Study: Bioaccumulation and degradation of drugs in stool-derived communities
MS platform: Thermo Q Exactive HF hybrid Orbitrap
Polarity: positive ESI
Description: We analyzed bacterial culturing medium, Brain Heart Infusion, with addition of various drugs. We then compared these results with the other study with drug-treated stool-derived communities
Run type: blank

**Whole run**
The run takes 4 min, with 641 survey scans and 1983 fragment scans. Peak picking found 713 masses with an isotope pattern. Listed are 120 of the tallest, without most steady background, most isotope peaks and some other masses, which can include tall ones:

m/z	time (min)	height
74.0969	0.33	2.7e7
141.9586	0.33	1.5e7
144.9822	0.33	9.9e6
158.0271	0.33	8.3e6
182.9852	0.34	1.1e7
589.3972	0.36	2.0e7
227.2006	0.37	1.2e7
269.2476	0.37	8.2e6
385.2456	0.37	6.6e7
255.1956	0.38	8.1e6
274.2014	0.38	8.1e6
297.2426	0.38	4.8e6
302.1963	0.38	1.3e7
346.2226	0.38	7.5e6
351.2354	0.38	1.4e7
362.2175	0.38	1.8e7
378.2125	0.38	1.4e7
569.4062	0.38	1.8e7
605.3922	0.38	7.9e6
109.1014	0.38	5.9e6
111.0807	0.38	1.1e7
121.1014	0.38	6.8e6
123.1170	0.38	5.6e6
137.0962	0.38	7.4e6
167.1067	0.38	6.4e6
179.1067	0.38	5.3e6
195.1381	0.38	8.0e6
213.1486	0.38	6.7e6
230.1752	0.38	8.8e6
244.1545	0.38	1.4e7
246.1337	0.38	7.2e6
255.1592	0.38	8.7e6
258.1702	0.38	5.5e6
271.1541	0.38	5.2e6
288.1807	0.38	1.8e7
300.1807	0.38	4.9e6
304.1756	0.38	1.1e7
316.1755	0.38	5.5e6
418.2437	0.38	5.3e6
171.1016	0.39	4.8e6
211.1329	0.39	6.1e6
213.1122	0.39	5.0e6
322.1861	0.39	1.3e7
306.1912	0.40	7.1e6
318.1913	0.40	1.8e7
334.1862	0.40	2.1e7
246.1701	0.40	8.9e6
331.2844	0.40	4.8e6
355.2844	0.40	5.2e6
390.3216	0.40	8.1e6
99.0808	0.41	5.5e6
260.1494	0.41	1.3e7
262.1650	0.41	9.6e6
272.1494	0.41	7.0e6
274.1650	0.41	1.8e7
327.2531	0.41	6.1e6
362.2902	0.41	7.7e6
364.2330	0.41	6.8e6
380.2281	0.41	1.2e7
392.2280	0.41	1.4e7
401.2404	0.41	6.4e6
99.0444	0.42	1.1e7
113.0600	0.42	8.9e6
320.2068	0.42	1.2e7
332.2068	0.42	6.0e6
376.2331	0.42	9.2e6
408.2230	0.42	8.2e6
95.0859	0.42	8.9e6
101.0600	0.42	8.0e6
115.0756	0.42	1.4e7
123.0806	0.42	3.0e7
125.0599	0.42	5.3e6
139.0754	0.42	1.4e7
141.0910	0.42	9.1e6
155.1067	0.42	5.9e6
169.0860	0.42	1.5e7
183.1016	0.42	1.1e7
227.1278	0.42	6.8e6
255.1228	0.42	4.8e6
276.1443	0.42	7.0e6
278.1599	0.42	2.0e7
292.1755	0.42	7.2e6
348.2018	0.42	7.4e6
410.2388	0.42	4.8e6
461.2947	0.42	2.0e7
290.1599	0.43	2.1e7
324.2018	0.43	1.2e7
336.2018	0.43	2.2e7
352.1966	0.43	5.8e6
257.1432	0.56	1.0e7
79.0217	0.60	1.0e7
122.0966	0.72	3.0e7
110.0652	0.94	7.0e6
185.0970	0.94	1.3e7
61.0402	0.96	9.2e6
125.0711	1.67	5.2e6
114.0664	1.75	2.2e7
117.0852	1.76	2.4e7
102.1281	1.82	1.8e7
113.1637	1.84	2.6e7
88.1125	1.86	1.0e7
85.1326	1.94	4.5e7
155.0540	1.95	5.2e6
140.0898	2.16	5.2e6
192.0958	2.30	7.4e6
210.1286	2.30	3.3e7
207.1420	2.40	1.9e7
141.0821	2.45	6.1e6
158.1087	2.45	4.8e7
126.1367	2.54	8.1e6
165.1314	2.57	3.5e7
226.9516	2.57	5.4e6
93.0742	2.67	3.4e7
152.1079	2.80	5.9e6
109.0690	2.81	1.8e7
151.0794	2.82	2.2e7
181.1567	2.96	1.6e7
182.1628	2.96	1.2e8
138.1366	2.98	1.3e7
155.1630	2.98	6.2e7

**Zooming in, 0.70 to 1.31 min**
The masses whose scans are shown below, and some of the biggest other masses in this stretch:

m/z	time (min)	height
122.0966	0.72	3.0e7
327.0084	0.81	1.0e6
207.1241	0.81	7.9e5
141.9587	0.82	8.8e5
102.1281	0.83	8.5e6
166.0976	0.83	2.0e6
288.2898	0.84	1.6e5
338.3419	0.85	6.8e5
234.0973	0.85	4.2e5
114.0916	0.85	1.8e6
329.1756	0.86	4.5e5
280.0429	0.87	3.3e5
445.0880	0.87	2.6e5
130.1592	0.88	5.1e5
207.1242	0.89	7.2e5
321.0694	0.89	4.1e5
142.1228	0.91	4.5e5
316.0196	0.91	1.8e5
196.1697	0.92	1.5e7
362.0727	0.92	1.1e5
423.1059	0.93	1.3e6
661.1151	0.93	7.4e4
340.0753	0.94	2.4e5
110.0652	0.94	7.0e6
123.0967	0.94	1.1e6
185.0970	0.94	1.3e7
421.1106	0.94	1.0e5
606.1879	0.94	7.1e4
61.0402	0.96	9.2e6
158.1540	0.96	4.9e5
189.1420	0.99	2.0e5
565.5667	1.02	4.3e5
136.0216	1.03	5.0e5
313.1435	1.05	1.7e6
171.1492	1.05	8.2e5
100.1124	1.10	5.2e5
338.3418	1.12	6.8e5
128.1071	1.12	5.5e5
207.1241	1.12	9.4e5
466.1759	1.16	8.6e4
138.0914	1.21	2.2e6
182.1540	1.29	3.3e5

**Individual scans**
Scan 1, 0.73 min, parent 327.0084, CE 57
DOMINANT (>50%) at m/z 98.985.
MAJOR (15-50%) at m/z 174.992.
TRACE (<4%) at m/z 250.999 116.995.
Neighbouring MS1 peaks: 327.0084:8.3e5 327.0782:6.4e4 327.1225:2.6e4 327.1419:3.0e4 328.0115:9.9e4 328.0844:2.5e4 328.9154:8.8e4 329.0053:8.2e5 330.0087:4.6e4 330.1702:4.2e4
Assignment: Best ion formula, uncertain: C9H19Cl3O4P+. (p = 0.88) Class: Organic phosphoric acids and derivatives.

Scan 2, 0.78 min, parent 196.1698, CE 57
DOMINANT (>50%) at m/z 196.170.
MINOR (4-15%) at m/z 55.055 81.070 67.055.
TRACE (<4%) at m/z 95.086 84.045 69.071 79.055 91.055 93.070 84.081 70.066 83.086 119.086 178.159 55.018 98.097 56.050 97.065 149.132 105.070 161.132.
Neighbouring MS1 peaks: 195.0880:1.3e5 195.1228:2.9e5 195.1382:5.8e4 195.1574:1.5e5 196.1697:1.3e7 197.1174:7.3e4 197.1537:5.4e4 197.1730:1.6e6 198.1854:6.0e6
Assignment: Ion C12H22NO+, likely [M+H]+ of C12H21NO; structure open. (p = 0.74).
Annotated peaks:
- 196.170 C12H22NO+ (precursor)
- 178.159 C12H20N+
- 161.132 C12H17+
- 149.132 C11H17+
- 119.086 C9H11+
- 105.070 C8H9+
- 98.097 C6H12N+
- 97.065 C6H9O+
- 95.086 C7H11+
- 93.070 C7H9+
- 91.055 C7H7+
- 84.081 C5H10N+
- 84.045 C4H6NO+
- 83.086 C6H11+
- 81.070 C6H9+
- 79.055 C6H7+
- 70.066 C4H8N+
- 69.071 C5H9+
- 67.055 C5H7+
- 56.050 C3H6N+
- 55.055 C4H7+
- 55.018 C3H3O+
Structure candidates for C12H21NO [M+H]+, most likely first:
- 5-[(E)-oct-1-enyl]pyrrolidin-2-one, CCCCCCC=CC1CCC(=O)N1: 0.16
- not listed: 0.84

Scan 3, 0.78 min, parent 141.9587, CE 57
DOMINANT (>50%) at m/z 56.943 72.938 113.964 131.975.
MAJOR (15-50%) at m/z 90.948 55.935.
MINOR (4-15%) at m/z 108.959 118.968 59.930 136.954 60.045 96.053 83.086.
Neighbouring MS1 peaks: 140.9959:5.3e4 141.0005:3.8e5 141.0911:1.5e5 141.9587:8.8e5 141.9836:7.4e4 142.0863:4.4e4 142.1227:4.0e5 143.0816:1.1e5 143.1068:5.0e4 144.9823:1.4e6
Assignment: Reads as inorganic or metal-containing ion. (p = 0.80)

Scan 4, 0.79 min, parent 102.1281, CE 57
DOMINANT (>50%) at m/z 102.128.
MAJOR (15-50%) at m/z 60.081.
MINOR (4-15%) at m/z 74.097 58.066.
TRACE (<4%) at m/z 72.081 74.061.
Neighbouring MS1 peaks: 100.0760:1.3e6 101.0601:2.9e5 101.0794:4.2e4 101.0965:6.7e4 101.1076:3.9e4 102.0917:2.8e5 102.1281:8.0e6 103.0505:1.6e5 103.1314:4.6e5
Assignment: Composition C6H16N+; not identified further. (p = 1.00).
Annotated peaks:
- 102.128 C6H16N+ (precursor)
- 74.097 C4H12N+
- 72.081 C4H10N+
- 60.081 C3H10N+
- 58.066 C3H8N+

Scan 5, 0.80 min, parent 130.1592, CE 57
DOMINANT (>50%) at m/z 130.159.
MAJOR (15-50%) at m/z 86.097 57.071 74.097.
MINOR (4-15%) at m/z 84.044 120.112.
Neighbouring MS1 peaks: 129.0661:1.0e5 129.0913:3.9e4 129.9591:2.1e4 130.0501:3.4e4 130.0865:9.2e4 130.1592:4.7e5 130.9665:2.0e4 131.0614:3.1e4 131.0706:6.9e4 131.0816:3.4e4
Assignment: Composition C8H20N+; not identified further. (p = 1.00).
Annotated peaks:
- 130.159 C8H20N+ (precursor)
- 86.097 C5H12N+
- 74.097 C4H12N+
- 57.071 C4H9+

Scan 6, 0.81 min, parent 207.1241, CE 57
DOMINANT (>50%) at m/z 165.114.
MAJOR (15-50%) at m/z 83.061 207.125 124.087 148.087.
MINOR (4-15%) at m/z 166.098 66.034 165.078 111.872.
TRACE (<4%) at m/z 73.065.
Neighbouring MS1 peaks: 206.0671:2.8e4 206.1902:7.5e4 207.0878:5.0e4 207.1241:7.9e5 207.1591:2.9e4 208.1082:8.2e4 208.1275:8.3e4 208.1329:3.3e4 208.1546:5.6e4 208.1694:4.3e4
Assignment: Ion C10H15N4O+, likely [M+H]+ of C10H14N4O; structure open. (p = 0.80).
Annotated peaks:
- 207.125 C10H15N4O+ (precursor)
- 166.098 C8H12N3O+
- 165.114 C8H13N4+
- 165.078 C7H9N4O+
- 148.087 C8H10N3+
- 124.087 C6H10N3+
- 83.061 C4H7N2+
- 66.034 C4H4N+

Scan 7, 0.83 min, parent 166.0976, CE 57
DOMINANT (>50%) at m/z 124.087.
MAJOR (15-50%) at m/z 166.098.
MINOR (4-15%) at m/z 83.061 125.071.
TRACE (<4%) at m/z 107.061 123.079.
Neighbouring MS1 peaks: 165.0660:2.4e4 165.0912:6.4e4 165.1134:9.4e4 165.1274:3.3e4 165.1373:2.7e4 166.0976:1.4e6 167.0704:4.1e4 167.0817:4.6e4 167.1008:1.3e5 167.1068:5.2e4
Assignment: Ion C8H12N3O+, likely [M+H]+ of C8H11N3O; structure open. (p = 0.97).
Annotated peaks:
- 166.098 C8H12N3O+ (precursor)
- 125.071 C6H9N2O+
- 124.087 C6H10N3+
- 83.061 C4H7N2+

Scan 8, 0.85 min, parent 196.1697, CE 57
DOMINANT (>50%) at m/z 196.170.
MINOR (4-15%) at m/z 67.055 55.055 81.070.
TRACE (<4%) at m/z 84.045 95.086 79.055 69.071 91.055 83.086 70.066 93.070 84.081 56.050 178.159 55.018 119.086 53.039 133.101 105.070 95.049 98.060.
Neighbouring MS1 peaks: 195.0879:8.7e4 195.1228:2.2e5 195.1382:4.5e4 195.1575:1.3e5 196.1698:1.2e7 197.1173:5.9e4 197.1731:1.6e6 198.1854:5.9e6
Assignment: Ion C12H22NO+, likely [M+H]+ of C12H21NO; structure open. (p = 0.74).
Annotated peaks:
- 196.170 C12H22NO+ (precursor)
- 178.159 C12H20N+
- 133.101 C10H13+
- 119.086 C9H11+
- 105.070 C8H9+
- 98.060 C5H8NO+
- 95.086 C7H11+
- 95.049 C6H7O+
- 93.070 C7H9+
- 91.055 C7H7+
- 84.081 C5H10N+
- 84.045 C4H6NO+
- 83.086 C6H11+
- 81.070 C6H9+
- 79.055 C6H7+
- 70.066 C4H8N+
- 69.071 C5H9+
- 67.055 C5H7+
- 56.050 C3H6N+
- 55.055 C4H7+
- 55.018 C3H3O+
- 53.039 C4H5+
Structure candidates for C12H21NO [M+H]+, most likely first:
- 5-[(E)-oct-1-enyl]pyrrolidin-2-one, CCCCCCC=CC1CCC(=O)N1: 0.16
- not listed: 0.84

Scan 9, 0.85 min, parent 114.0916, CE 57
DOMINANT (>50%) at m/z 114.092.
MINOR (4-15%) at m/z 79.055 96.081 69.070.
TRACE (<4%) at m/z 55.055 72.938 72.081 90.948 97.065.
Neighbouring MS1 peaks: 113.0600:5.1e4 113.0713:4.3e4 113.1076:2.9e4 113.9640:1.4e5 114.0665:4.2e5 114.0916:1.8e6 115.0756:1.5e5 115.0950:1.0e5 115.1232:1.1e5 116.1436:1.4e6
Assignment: Composition C6H12NO+; not identified further. (p = 1.00).
Annotated peaks:
- 114.092 C6H12NO+ (precursor)
- 97.065 C6H9O+
- 96.081 C6H10N+
- 79.055 C6H7+
- 72.081 C4H10N+
- 69.070 C5H9+
- 55.055 C4H7+

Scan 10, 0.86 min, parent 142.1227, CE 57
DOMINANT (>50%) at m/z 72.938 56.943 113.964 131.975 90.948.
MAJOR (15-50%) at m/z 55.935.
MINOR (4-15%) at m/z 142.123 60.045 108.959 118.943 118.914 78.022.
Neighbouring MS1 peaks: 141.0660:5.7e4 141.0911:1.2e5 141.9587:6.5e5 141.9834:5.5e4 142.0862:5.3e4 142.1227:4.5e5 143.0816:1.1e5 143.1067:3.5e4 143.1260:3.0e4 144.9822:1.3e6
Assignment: Reads as inorganic or metal-containing ion. (p = 0.80) The spectrum may be mixed.

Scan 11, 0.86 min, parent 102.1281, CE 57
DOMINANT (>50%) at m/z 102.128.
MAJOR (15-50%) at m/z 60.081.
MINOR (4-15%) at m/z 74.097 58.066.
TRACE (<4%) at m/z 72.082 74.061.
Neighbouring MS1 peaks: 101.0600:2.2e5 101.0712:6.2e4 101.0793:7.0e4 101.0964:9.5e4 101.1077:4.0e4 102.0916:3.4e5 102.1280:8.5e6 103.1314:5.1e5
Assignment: Composition C6H16N+; not identified further. (p = 1.00).
Annotated peaks:
- 102.128 C6H16N+ (precursor)
- 74.097 C4H12N+
- 72.082 C4H10N+
- 60.081 C3H10N+
- 58.066 C3H8N+

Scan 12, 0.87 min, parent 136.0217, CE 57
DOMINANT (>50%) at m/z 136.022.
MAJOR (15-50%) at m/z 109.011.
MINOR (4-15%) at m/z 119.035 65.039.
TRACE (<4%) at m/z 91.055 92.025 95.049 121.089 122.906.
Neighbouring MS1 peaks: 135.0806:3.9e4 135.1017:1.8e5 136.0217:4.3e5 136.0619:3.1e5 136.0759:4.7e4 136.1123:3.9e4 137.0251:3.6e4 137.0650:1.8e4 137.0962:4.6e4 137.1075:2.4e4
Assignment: Composition C7H6NS+; not identified further. (p = 1.00).
Annotated peaks:
- 136.022 C7H6NS+ (precursor)
- 109.011 C6H5S+
- 65.039 C5H5+

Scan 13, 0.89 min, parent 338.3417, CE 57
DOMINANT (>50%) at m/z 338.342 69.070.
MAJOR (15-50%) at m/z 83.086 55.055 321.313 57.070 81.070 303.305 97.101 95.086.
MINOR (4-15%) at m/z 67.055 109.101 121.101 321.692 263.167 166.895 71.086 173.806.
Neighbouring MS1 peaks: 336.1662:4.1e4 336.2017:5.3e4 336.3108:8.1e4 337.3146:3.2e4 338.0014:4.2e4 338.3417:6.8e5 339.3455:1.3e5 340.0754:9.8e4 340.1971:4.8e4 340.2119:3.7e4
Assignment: Composition C22H44NO+; not identified further. (p = 1.00).
Annotated peaks:
- 338.342 C22H44NO+ (precursor)
- 303.305 C22H39+
- 121.101 C9H13+
- 109.101 C8H13+
- 97.101 C7H13+
- 95.086 C7H11+
- 83.086 C6H11+
- 81.070 C6H9+
- 71.086 C5H11+
- 69.070 C5H9+
- 67.055 C5H7+
- 57.070 C4H9+
- 55.055 C4H7+

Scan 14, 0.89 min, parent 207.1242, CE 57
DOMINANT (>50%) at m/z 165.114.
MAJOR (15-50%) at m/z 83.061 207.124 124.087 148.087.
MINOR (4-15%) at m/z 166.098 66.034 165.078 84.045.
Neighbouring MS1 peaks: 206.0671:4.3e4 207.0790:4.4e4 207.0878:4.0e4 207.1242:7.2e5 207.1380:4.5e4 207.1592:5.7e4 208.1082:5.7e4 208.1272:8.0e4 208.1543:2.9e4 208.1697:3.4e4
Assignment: Composition C10H15N4O+; not identified further. (p = 0.95).
Annotated peaks:
- 207.124 C10H15N4O+ (precursor)
- 166.098 C8H12N3O+
- 165.114 C8H13N4+
- 165.078 C7H9N4O+
- 148.087 C8H10N3+
- 124.087 C6H10N3+
- 84.045 C4H6NO+
- 83.061 C4H7N2+
- 66.034 C4H4N+

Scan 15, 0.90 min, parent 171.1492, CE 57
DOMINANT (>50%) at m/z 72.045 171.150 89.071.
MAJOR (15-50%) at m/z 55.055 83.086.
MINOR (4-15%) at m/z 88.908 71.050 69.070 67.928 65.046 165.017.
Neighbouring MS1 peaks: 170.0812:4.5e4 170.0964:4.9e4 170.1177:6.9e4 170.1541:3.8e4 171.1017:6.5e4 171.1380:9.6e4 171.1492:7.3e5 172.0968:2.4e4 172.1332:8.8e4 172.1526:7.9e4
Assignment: Ion C9H19N2O+, likely [M+H]+ of C9H18N2O; structure open. (p = 0.97).
Annotated peaks:
- 171.150 C9H19N2O+ (precursor)
- 89.071 C3H9N2O+
- 83.086 C6H11+
- 72.045 C3H6NO+
- 71.050 C4H7O+
- 69.070 C5H9+
- 55.055 C4H7+
Structure candidates for C9H18N2O [M+H]+, most likely first:
- 3-Cyclohexyl-1,1-dimethylurea, CN(C)C(=O)NC1CCCCC1: 0.35
- not listed: 0.65

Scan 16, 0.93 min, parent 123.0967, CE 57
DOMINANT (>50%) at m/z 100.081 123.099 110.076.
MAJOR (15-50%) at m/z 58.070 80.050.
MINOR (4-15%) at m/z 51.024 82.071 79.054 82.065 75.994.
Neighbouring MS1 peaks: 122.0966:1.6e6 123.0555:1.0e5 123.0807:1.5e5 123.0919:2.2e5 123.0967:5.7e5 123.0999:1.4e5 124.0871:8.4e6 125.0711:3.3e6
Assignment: No confident match or formula. The spectrum may be mixed.

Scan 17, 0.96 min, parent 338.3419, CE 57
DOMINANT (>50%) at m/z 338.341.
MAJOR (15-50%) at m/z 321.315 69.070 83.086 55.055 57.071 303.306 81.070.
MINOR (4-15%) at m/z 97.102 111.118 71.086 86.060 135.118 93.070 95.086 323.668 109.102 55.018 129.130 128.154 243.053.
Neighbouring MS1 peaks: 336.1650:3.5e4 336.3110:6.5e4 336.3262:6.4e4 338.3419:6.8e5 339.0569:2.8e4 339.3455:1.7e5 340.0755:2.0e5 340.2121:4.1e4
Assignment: Composition C22H44NO+; not identified further. (p = 1.00).
Annotated peaks:
- 338.341 C22H44NO+ (precursor)
- 303.306 C22H39+
- 135.118 C10H15+
- 111.118 C8H15+
- 109.102 C8H13+
- 97.102 C7H13+
- 95.086 C7H11+
- 93.070 C7H9+
- 86.060 C4H8NO+
- 83.086 C6H11+
- 81.070 C6H9+
- 71.086 C5H11+
- 69.070 C5H9+
- 57.071 C4H9+
- 55.055 C4H7+
- 55.018 C3H3O+

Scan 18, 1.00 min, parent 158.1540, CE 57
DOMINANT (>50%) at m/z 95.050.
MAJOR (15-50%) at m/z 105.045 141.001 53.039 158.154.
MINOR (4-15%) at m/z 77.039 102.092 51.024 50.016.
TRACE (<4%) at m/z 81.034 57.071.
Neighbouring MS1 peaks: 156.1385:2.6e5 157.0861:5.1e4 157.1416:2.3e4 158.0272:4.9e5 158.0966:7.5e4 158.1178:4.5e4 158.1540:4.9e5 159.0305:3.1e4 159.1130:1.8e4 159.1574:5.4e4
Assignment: Best ion formula, uncertain: C9H20NO+. This spectrum alone may not be enough to confirm it. Much of the strong signal is not assigned to this ion. The spectrum may be mixed.

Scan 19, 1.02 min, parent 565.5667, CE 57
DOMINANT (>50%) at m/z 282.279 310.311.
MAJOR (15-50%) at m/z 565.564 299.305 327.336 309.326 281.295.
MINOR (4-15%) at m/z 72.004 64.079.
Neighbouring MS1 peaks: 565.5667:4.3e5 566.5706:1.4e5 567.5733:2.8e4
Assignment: Likely N-[2-(hexadecanoylamino)ethyl]octadecanamide, CCCCCCCCCCCCCCCCCC(=O)NCCNC(=O)CCCCCCCCCCCCCCC or a close isomer (C36H72N2O2, [M+H]+). (p = 0.73).
Annotated peaks:
- 565.564 C36H73N2O2+ (precursor)
- 310.311 C20H40NO+
- 282.279 C18H36NO+
- 281.295 C18H37N2+

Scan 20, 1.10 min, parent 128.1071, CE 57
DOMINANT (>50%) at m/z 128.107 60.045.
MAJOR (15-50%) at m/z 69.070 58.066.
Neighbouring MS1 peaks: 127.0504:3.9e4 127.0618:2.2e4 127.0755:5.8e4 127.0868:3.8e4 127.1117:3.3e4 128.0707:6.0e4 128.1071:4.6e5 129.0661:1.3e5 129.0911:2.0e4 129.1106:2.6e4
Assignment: Composition C7H14NO+; not identified further. (p = 1.00).
Annotated peaks:
- 128.107 C7H14NO+ (precursor)
- 69.070 C5H9+
- 60.045 C2H6NO+
- 58.066 C3H8N+
Structure candidates for C7H13NO [M+H]+, most likely first:
- N-cyclopentylacetamide, CC(=O)NC1CCCC1: 0.17
- 2,4,4-trimethyl-5,6-dihydro-1,3-oxazine, CC1=NC(C)(C)CCO1: 0.04
- not listed: 0.79

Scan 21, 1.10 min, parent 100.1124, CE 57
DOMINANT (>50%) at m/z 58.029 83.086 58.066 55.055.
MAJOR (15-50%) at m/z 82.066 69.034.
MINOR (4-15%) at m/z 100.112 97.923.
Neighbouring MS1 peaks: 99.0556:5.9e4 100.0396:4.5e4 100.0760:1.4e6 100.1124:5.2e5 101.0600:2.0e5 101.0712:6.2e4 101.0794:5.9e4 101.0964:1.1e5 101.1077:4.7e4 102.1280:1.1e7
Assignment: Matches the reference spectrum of Cyclohexylamine. Formula C6H13N, ion [M+H]+, structure NC1CCCCC1.
Annotated peaks:
- 100.112 C6H14N+ (precursor)
- 83.086 C6H11+
- 55.055 C4H7+

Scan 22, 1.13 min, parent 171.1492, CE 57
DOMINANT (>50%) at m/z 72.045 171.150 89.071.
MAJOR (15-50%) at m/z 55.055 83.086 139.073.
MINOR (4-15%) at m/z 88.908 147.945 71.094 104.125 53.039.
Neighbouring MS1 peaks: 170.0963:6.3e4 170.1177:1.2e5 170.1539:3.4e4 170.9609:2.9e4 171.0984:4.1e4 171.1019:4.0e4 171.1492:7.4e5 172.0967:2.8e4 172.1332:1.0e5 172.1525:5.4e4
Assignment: Ion C9H19N2O+, likely [M+H]+ of C9H18N2O; structure open. (p = 0.98).
Annotated peaks:
- 171.150 C9H19N2O+ (precursor)
- 89.071 C3H9N2O+
- 83.086 C6H11+
- 72.045 C3H6NO+
- 55.055 C4H7+
- 53.039 C4H5+
Structure candidates for C9H18N2O [M+H]+, most likely first:
- 3-Cyclohexyl-1,1-dimethylurea, CN(C)C(=O)NC1CCCCC1: 0.36
- not listed: 0.64

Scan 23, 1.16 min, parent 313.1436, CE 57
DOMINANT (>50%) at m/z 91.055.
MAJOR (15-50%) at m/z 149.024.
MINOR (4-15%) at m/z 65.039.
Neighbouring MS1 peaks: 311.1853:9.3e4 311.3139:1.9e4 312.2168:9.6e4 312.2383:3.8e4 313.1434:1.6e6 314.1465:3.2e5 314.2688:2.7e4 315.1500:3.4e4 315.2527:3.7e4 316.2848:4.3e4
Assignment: Composition C19H21O4+; not identified further. (p = 1.00). Class: Benzene and substituted derivatives.
Annotated peaks:
- 149.024 C8H5O3+
- 91.055 C7H7+
- 65.039 C5H5+

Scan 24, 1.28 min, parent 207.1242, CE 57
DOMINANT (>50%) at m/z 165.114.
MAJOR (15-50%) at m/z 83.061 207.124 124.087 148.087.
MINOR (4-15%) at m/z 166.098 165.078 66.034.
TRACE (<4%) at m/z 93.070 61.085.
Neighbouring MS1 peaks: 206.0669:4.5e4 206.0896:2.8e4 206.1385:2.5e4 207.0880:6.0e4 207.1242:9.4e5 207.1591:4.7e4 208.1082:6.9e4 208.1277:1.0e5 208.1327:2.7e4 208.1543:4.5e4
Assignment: Ion C10H15N4O+, likely [M+H]+ of C10H14N4O; structure open. (p = 0.80).
Annotated peaks:
- 207.124 C10H15N4O+ (precursor)
- 166.098 C8H12N3O+
- 165.114 C8H13N4+
- 165.078 C7H9N4O+
- 148.087 C8H10N3+
- 124.087 C6H10N3+
- 83.061 C4H7N2+
- 66.034 C4H4N+

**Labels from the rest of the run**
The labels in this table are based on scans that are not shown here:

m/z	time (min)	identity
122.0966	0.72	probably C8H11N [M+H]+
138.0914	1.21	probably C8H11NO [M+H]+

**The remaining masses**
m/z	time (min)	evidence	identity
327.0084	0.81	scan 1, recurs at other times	tentatively C9H19Cl3O4P+ (perhaps background, or a peak's tail)
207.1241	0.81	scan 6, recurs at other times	probably C10H14N4O [M+H]+ (perhaps background, or a peak's tail)
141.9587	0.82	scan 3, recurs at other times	probably an inorganic or metal-containing ion (perhaps background, or a peak's tail)
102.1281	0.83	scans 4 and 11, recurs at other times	C6H16N+ (perhaps background, or a peak's tail)
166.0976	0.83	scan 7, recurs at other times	probably C8H11N3O [M+H]+ (perhaps background, or a peak's tail)
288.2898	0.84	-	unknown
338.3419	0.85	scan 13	C22H44NO+
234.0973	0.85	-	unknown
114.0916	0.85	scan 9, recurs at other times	C6H12NO+ (perhaps background, or a peak's tail)
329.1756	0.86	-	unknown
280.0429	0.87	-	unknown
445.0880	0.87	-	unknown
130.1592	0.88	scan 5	C8H20N+
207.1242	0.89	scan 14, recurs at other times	C10H15N4O+ (perhaps background, or a peak's tail)
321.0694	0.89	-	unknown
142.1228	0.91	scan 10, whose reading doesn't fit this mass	unknown
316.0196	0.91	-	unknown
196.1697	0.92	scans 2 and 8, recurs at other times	probably C12H21NO [M+H]+ (perhaps background, or a peak's tail)
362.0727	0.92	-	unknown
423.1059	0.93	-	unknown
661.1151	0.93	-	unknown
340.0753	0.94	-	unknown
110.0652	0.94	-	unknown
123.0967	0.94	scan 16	unknown
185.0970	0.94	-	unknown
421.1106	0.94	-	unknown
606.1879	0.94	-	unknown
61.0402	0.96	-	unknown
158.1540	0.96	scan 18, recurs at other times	tentatively C9H20NO+ (the spectrum may be mixed) (perhaps background, or a peak's tail)
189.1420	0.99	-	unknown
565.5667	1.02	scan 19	likely N-[2-(hexadecanoylamino)ethyl]octadecanamide or an isomer, C36H72N2O2 [M+H]+, usually a lab contaminant
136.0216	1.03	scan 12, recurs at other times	C7H6NS+ (perhaps background, or a peak's tail)
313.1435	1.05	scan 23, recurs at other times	C19H21O4+ (perhaps background, or a peak's tail)
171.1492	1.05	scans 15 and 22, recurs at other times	probably C9H18N2O [M+H]+ (perhaps background, or a peak's tail)
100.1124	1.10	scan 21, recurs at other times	putatively Cyclohexylamine, C6H13N [M+H]+, usually a lab contaminant (perhaps background, or a peak's tail)
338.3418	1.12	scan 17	C22H44NO+
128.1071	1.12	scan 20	C7H14NO+
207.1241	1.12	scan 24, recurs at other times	probably C10H14N4O [M+H]+ (perhaps background, or a peak's tail)
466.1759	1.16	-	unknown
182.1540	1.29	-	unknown